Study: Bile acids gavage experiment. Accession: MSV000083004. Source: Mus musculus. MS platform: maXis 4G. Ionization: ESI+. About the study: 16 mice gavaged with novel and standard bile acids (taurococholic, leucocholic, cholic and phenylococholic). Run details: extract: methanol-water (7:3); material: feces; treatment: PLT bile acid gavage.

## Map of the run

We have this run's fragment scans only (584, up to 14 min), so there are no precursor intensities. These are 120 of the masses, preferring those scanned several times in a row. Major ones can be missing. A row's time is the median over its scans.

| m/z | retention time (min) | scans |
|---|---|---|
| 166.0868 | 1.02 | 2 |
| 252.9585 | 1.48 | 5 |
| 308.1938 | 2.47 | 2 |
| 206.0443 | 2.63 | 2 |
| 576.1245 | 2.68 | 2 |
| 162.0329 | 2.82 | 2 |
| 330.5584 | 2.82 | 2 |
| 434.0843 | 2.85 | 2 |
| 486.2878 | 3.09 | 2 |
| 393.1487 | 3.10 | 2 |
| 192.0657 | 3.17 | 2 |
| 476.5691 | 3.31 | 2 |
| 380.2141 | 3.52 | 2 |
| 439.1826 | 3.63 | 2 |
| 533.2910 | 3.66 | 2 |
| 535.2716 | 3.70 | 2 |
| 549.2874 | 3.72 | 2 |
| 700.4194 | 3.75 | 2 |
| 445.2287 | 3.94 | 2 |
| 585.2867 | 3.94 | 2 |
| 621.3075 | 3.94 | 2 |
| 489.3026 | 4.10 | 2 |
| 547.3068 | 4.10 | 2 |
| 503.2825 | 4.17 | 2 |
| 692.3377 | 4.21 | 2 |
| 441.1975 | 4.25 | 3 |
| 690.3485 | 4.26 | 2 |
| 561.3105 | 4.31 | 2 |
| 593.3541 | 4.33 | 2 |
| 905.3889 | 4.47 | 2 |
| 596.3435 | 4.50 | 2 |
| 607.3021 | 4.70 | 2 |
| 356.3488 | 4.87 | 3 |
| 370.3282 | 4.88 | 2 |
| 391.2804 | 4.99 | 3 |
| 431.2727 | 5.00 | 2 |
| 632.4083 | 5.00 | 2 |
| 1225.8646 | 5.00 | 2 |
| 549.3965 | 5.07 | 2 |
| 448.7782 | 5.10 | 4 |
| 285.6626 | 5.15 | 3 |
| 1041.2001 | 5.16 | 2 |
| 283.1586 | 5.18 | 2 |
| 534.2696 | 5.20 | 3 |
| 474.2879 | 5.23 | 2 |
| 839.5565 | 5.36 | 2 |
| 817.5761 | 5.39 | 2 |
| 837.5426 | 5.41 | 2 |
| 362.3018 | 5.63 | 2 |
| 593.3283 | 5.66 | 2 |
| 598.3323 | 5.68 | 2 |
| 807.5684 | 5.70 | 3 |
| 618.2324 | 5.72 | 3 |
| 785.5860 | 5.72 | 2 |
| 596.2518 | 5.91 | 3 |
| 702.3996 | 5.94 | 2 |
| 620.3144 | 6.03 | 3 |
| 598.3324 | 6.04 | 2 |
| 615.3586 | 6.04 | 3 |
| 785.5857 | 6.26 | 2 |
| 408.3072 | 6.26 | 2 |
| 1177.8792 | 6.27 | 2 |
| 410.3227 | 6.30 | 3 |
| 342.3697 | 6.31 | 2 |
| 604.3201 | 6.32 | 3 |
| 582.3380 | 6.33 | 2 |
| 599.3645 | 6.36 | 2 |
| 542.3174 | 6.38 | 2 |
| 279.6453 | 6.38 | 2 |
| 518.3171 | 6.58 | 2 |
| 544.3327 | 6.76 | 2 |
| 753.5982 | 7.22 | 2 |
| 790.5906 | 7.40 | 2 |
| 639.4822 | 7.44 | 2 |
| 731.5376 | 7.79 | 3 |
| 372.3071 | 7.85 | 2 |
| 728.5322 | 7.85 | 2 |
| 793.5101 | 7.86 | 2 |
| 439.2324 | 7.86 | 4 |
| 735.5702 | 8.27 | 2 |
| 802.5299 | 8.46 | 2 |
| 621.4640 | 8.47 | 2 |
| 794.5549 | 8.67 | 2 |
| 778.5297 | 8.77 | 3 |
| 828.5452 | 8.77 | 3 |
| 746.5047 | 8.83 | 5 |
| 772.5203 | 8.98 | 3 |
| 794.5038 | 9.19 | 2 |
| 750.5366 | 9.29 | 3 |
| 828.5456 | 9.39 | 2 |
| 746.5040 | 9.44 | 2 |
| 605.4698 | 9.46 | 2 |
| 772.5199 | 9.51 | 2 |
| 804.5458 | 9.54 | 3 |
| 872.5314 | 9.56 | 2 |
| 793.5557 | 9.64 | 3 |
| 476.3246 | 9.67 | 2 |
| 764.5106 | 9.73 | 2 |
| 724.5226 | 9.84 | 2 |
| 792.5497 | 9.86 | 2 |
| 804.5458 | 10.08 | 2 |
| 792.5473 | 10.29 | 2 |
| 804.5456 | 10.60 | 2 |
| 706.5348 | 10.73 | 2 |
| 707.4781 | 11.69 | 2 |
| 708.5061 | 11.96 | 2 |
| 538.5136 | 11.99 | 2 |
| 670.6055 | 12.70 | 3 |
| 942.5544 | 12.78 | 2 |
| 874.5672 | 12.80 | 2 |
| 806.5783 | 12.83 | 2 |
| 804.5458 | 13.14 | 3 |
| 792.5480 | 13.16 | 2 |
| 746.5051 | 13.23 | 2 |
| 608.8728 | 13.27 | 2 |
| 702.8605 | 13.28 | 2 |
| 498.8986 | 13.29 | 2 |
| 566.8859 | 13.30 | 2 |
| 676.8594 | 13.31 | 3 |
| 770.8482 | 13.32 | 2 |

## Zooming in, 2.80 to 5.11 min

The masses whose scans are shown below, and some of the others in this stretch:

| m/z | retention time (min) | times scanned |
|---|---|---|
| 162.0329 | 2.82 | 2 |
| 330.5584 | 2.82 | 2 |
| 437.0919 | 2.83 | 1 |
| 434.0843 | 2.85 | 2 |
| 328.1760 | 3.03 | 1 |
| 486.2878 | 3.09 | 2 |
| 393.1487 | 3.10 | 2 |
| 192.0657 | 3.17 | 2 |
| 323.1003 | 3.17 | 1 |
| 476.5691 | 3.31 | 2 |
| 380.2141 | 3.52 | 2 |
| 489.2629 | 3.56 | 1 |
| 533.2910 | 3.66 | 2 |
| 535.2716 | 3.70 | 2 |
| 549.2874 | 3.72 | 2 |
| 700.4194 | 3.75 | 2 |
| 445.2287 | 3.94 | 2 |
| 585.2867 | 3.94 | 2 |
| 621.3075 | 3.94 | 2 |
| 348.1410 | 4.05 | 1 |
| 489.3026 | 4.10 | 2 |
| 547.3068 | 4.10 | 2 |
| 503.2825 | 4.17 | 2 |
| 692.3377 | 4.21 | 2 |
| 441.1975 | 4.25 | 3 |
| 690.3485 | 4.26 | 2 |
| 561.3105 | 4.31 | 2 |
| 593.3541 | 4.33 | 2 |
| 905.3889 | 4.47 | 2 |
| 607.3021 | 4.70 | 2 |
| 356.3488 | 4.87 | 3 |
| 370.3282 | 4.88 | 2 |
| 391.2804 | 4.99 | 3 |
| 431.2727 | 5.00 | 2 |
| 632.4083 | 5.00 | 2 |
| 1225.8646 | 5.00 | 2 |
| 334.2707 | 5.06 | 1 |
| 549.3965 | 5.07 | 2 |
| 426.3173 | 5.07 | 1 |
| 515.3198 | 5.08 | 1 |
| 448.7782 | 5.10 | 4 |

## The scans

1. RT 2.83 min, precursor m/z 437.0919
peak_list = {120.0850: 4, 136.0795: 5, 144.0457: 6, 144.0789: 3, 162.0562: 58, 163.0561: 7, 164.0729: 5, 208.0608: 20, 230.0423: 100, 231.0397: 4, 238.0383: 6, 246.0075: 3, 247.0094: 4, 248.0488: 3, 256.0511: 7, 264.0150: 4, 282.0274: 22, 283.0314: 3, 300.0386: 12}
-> Ion formula C20H18N2NaO8+; adduct and structure open. (p = 0.94).
Assigned peaks: 230.0423 = C10H9NNaO4+ | 208.0608 = C10H10NO4+ | 162.0562 = C9H8NO2+ | 144.0457 = C9H6NO+

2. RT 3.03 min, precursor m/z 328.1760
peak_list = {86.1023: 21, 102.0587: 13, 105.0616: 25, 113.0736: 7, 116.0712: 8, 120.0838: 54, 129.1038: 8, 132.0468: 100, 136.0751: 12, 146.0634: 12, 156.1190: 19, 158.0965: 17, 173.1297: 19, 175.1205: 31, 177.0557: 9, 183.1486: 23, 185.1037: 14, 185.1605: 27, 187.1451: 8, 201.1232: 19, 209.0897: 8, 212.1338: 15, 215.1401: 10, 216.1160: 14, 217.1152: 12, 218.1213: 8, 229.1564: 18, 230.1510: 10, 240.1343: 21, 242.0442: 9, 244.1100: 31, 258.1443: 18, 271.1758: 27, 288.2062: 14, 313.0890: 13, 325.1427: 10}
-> Small ions: 158.0965 C11H12N+, 116.0712 C5H10NO2+. Formula: undetermined. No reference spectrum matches.

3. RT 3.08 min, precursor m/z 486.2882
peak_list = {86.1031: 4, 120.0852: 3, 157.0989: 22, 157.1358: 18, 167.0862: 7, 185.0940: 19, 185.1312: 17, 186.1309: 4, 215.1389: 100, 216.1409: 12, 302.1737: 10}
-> C22H40N5O7+; most likely C22H39N5O7 as [M+H]+. No structure assigned. (p = 0.95).
Structure candidates for C22H39N5O7 [M+H]+, most likely first: 9% CC(C)CC(N)C(=O)NC(C)C(=O)NC(CO)C(=O)N1CCCC1C(=O)NC(C(=O)O)C(C)C (in silico) | 3% CC(C)CC(NC(=O)C(C)N)C(=O)NC(CO)C(=O)N1CCCC1C(=O)NC(C(=O)O)C(C)C (in silico) | 88% other
Assigned peaks: 215.1389 = C10H19N2O3+ | 185.0940 = C11H11N3+• | 167.0862 = C13H11+

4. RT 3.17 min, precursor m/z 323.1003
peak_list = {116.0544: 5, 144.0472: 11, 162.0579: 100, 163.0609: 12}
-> Tentative composition C18H15N2O4+. This ion alone may not settle the call. Much of the strong signal is not assigned to this ion.

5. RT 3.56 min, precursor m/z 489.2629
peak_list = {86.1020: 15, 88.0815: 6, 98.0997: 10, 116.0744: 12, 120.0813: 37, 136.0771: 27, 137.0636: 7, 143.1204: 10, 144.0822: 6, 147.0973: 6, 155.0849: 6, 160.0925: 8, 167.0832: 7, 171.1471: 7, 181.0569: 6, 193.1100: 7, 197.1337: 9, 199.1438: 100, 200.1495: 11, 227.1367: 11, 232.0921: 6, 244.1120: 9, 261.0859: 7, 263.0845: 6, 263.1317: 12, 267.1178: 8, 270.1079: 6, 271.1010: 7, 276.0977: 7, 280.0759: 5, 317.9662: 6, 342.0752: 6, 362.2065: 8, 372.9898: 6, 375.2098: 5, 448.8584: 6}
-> Small ions: 144.0822 C10H10N+, 136.0771 C8H10NO+, 120.0813 C8H10N+. Formula: undetermined. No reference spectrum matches.

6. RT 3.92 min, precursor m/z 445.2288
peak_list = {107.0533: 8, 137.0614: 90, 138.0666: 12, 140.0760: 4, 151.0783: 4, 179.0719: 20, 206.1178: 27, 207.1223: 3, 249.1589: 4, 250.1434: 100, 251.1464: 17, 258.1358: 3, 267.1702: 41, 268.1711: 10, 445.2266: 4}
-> C24H33N2O6+; most likely C24H32N2O6 as [M+H]+. No structure assigned. (p = 0.93). Class: Phenols.
Structure candidates for C24H32N2O6 [M+H]+, most likely first: 49% JBIR-94, COc1cc(CCC(=O)NCCCCNC(=O)CCc2ccc(O)c(OC)c2)ccc1O | 51% other
Assigned peaks: 267.1702 = C14H23N2O3+ | 250.1434 = C14H20NO3+ | 206.1178 = C12H16NO2+ | 179.0719 = C10H11O3+

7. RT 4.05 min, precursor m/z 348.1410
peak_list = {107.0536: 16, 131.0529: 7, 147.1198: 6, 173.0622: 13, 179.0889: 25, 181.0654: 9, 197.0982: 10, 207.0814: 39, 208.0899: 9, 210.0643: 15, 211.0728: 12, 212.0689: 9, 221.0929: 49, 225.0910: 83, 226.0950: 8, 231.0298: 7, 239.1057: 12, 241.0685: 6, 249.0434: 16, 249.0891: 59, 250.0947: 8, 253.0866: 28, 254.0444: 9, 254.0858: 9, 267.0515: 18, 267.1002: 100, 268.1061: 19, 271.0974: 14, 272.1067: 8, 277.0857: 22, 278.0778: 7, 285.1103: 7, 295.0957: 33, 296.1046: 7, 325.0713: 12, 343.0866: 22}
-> C18H22NO6+; most likely C18H18O6 as [M+NH4]+. No structure assigned. (p = 0.96).
Assigned peaks: 295.0957 = C18H15O4+ loss of 2 H2O + NH3 | 277.0857 = C18H13O3+ | 271.0974 = C16H15O4+ loss of C2H7NO2 | 267.1002 = C17H15O3+ | 253.0866 = C16H13O3+ | 239.1057 = C16H15O2+ | 231.0298 = C12H7O5+ | 225.0910 = C15H13O2+ | 207.0814 = C15H11O+ | 181.0654 = C13H9O+

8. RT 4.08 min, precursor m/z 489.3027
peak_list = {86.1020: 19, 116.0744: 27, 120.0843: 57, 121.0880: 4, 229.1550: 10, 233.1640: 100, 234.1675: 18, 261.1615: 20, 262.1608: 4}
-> Ion formula C26H41N4O5+; adduct and structure open. (p = 1.00). Class: Polypeptides.
Assigned peaks: 261.1615 = C15H21N2O2+ | 233.1640 = C14H21N2O+ | 229.1550 = C11H21N2O3+

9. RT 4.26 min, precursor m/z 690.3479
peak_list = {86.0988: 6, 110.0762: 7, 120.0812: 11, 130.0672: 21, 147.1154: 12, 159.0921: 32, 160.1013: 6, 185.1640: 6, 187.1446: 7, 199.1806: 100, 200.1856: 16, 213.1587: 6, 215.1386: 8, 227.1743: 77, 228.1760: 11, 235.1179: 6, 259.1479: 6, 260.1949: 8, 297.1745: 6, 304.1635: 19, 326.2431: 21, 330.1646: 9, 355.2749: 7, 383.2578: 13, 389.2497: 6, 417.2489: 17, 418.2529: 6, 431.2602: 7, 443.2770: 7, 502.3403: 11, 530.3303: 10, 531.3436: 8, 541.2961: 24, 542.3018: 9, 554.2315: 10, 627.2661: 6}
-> Small ions: 120.0812 C8H10N+. Formula: undetermined. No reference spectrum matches.

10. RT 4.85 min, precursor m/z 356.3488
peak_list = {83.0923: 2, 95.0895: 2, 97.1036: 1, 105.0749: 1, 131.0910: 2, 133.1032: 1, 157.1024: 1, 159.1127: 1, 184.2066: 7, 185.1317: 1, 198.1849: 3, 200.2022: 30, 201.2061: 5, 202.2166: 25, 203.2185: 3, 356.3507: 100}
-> Ion formula C22H46NO2+; adduct and structure open. (p = 0.98).
Assigned peaks: 356.3507 = precursor | 202.2166 = C12H28NO+ | 200.2022 = C12H26NO+ | 198.1849 = C12H24NO+ | 184.2066 = C12H26N+

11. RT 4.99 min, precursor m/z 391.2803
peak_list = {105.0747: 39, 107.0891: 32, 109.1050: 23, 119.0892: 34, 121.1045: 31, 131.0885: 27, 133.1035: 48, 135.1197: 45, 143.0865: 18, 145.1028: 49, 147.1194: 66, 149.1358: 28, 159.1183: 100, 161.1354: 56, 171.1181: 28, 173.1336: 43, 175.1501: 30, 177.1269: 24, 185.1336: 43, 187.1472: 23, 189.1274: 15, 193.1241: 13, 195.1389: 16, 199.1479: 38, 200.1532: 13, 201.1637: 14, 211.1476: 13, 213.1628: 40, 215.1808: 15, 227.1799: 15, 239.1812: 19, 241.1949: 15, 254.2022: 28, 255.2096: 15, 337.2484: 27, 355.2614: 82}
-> Ion formula C24H39O4+; adduct and structure open. A better scan would help confirm this.

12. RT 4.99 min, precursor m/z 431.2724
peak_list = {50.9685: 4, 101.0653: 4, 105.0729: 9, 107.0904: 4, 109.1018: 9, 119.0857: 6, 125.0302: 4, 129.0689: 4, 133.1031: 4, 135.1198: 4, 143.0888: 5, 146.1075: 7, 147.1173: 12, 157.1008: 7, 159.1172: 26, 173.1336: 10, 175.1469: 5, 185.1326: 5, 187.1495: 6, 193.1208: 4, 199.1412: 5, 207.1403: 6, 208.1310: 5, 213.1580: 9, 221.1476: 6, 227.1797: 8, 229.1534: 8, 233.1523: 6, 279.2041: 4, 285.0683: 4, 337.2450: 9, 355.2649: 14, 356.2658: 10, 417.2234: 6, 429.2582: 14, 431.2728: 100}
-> Small ions: 173.1336 C13H17+, 159.1172 C12H15+, 147.1173 C11H15+, 119.0857 C9H11+, 109.1018 C8H13+. Formula: undetermined. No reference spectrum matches.

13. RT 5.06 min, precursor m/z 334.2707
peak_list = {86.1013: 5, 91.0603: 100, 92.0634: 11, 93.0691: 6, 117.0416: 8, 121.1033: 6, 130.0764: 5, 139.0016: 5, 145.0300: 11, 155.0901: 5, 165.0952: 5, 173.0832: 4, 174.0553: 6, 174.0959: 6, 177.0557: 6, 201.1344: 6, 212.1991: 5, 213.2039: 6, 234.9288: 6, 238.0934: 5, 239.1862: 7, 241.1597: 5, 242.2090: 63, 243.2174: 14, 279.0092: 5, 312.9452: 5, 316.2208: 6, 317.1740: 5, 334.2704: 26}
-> Tentative composition C21H36NO2+. A better scan would help confirm this. Much of the strong signal is not assigned to this ion.

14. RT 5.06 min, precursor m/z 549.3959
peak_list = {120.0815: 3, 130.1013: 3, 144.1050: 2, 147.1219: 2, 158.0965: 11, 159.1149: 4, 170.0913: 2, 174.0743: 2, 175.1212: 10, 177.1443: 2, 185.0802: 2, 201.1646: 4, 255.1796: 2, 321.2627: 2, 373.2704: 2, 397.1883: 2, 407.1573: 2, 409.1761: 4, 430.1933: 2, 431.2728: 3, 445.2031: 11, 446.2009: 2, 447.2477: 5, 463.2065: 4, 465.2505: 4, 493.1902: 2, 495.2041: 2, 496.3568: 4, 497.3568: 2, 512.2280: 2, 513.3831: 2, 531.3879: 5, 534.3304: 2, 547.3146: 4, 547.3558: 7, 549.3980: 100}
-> Ion formula C30H53N4O5+; adduct and structure open. A better scan would help confirm this.

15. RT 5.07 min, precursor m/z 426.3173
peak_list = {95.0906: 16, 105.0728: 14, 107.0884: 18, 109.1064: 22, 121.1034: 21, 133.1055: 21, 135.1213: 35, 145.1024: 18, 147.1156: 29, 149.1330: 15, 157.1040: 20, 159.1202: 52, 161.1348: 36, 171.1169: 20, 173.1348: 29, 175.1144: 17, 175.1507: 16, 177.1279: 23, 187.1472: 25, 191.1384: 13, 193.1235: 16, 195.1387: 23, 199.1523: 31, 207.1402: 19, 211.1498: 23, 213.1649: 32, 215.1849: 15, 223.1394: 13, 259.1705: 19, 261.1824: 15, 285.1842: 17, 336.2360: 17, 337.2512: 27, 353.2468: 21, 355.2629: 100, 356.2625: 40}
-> Ion formula C24H44NO5+; adduct and structure open. Much of the strong signal is not assigned to this ion.

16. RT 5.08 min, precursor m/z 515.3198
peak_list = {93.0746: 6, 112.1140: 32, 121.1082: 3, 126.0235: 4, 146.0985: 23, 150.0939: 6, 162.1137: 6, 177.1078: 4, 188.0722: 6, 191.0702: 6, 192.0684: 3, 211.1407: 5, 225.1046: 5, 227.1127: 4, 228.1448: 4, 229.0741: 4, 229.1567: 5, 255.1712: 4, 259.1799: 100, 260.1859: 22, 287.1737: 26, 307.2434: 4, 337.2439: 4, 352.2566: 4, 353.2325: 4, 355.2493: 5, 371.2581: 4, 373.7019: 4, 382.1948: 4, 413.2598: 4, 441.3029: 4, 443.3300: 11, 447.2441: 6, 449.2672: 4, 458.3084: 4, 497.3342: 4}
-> Tentative composition C28H43N4O5+. (p = 0.80).
Structure candidates for C28H42N4O5 [M+H]+, most likely first: 14% CC(C)CC1NCCN(C(Cc2ccccc2)C(=O)N2CCC(CC(N)=O)C2C(=O)OC(C)(C)C)C1=O | 86% other
Assigned peaks: 443.3300 = C27H43N2O3+ loss of CN2O2 | 337.2439 = C14H33N4O5+ | 259.1799 = C16H23N2O+ | 229.1567 = C11H21N2O3+ | 211.1407 = C6H19N4O4+ | 191.0702 = C11H11O3+ | 188.0722 = C11H10NO2+ | 162.1137 = C7H16NO3+

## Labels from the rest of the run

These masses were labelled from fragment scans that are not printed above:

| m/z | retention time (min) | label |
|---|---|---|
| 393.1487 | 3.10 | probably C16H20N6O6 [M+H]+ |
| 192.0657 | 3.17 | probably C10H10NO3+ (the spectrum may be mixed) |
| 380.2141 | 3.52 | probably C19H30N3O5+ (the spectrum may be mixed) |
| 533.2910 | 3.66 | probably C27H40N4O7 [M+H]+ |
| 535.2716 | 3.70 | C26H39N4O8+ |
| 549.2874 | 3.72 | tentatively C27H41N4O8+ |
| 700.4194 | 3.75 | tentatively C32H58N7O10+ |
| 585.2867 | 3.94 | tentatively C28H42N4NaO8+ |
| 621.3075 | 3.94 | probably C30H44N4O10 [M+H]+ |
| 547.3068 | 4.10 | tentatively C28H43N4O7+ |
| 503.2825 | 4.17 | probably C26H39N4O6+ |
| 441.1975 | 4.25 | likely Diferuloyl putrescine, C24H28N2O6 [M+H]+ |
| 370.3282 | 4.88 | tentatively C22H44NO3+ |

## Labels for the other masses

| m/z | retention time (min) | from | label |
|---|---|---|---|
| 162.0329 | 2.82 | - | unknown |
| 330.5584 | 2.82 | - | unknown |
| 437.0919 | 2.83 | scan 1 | C20H18N2NaO8+ |
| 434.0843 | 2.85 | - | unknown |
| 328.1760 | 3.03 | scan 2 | unknown |
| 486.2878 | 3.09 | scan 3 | probably C22H39N5O7 [M+H]+ |
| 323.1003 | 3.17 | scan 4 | tentatively C18H15N2O4+ (the spectrum may be mixed) |
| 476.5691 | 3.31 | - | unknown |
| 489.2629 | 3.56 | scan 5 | unknown |
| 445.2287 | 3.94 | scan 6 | probably C24H32N2O6 [M+H]+ |
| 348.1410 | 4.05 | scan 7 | probably C18H18O6 [M+NH4]+ |
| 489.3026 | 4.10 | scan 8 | C26H41N4O5+ |
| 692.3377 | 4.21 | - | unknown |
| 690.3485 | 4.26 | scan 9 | unknown |
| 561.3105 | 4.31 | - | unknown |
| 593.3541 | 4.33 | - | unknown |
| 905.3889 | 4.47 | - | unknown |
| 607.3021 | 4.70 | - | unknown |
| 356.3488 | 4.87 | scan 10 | C22H46NO2+ |
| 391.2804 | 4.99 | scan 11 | probably C24H39O4+ |
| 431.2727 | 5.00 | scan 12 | unknown |
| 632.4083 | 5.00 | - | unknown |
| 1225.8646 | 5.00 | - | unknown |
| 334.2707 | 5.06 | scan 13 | tentatively C21H36NO2+ (the spectrum may be mixed) |
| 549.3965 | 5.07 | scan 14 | probably C30H53N4O5+ |
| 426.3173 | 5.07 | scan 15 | probably C24H44NO5+ (the spectrum may be mixed) |
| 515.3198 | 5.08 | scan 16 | tentatively C28H43N4O5+ |
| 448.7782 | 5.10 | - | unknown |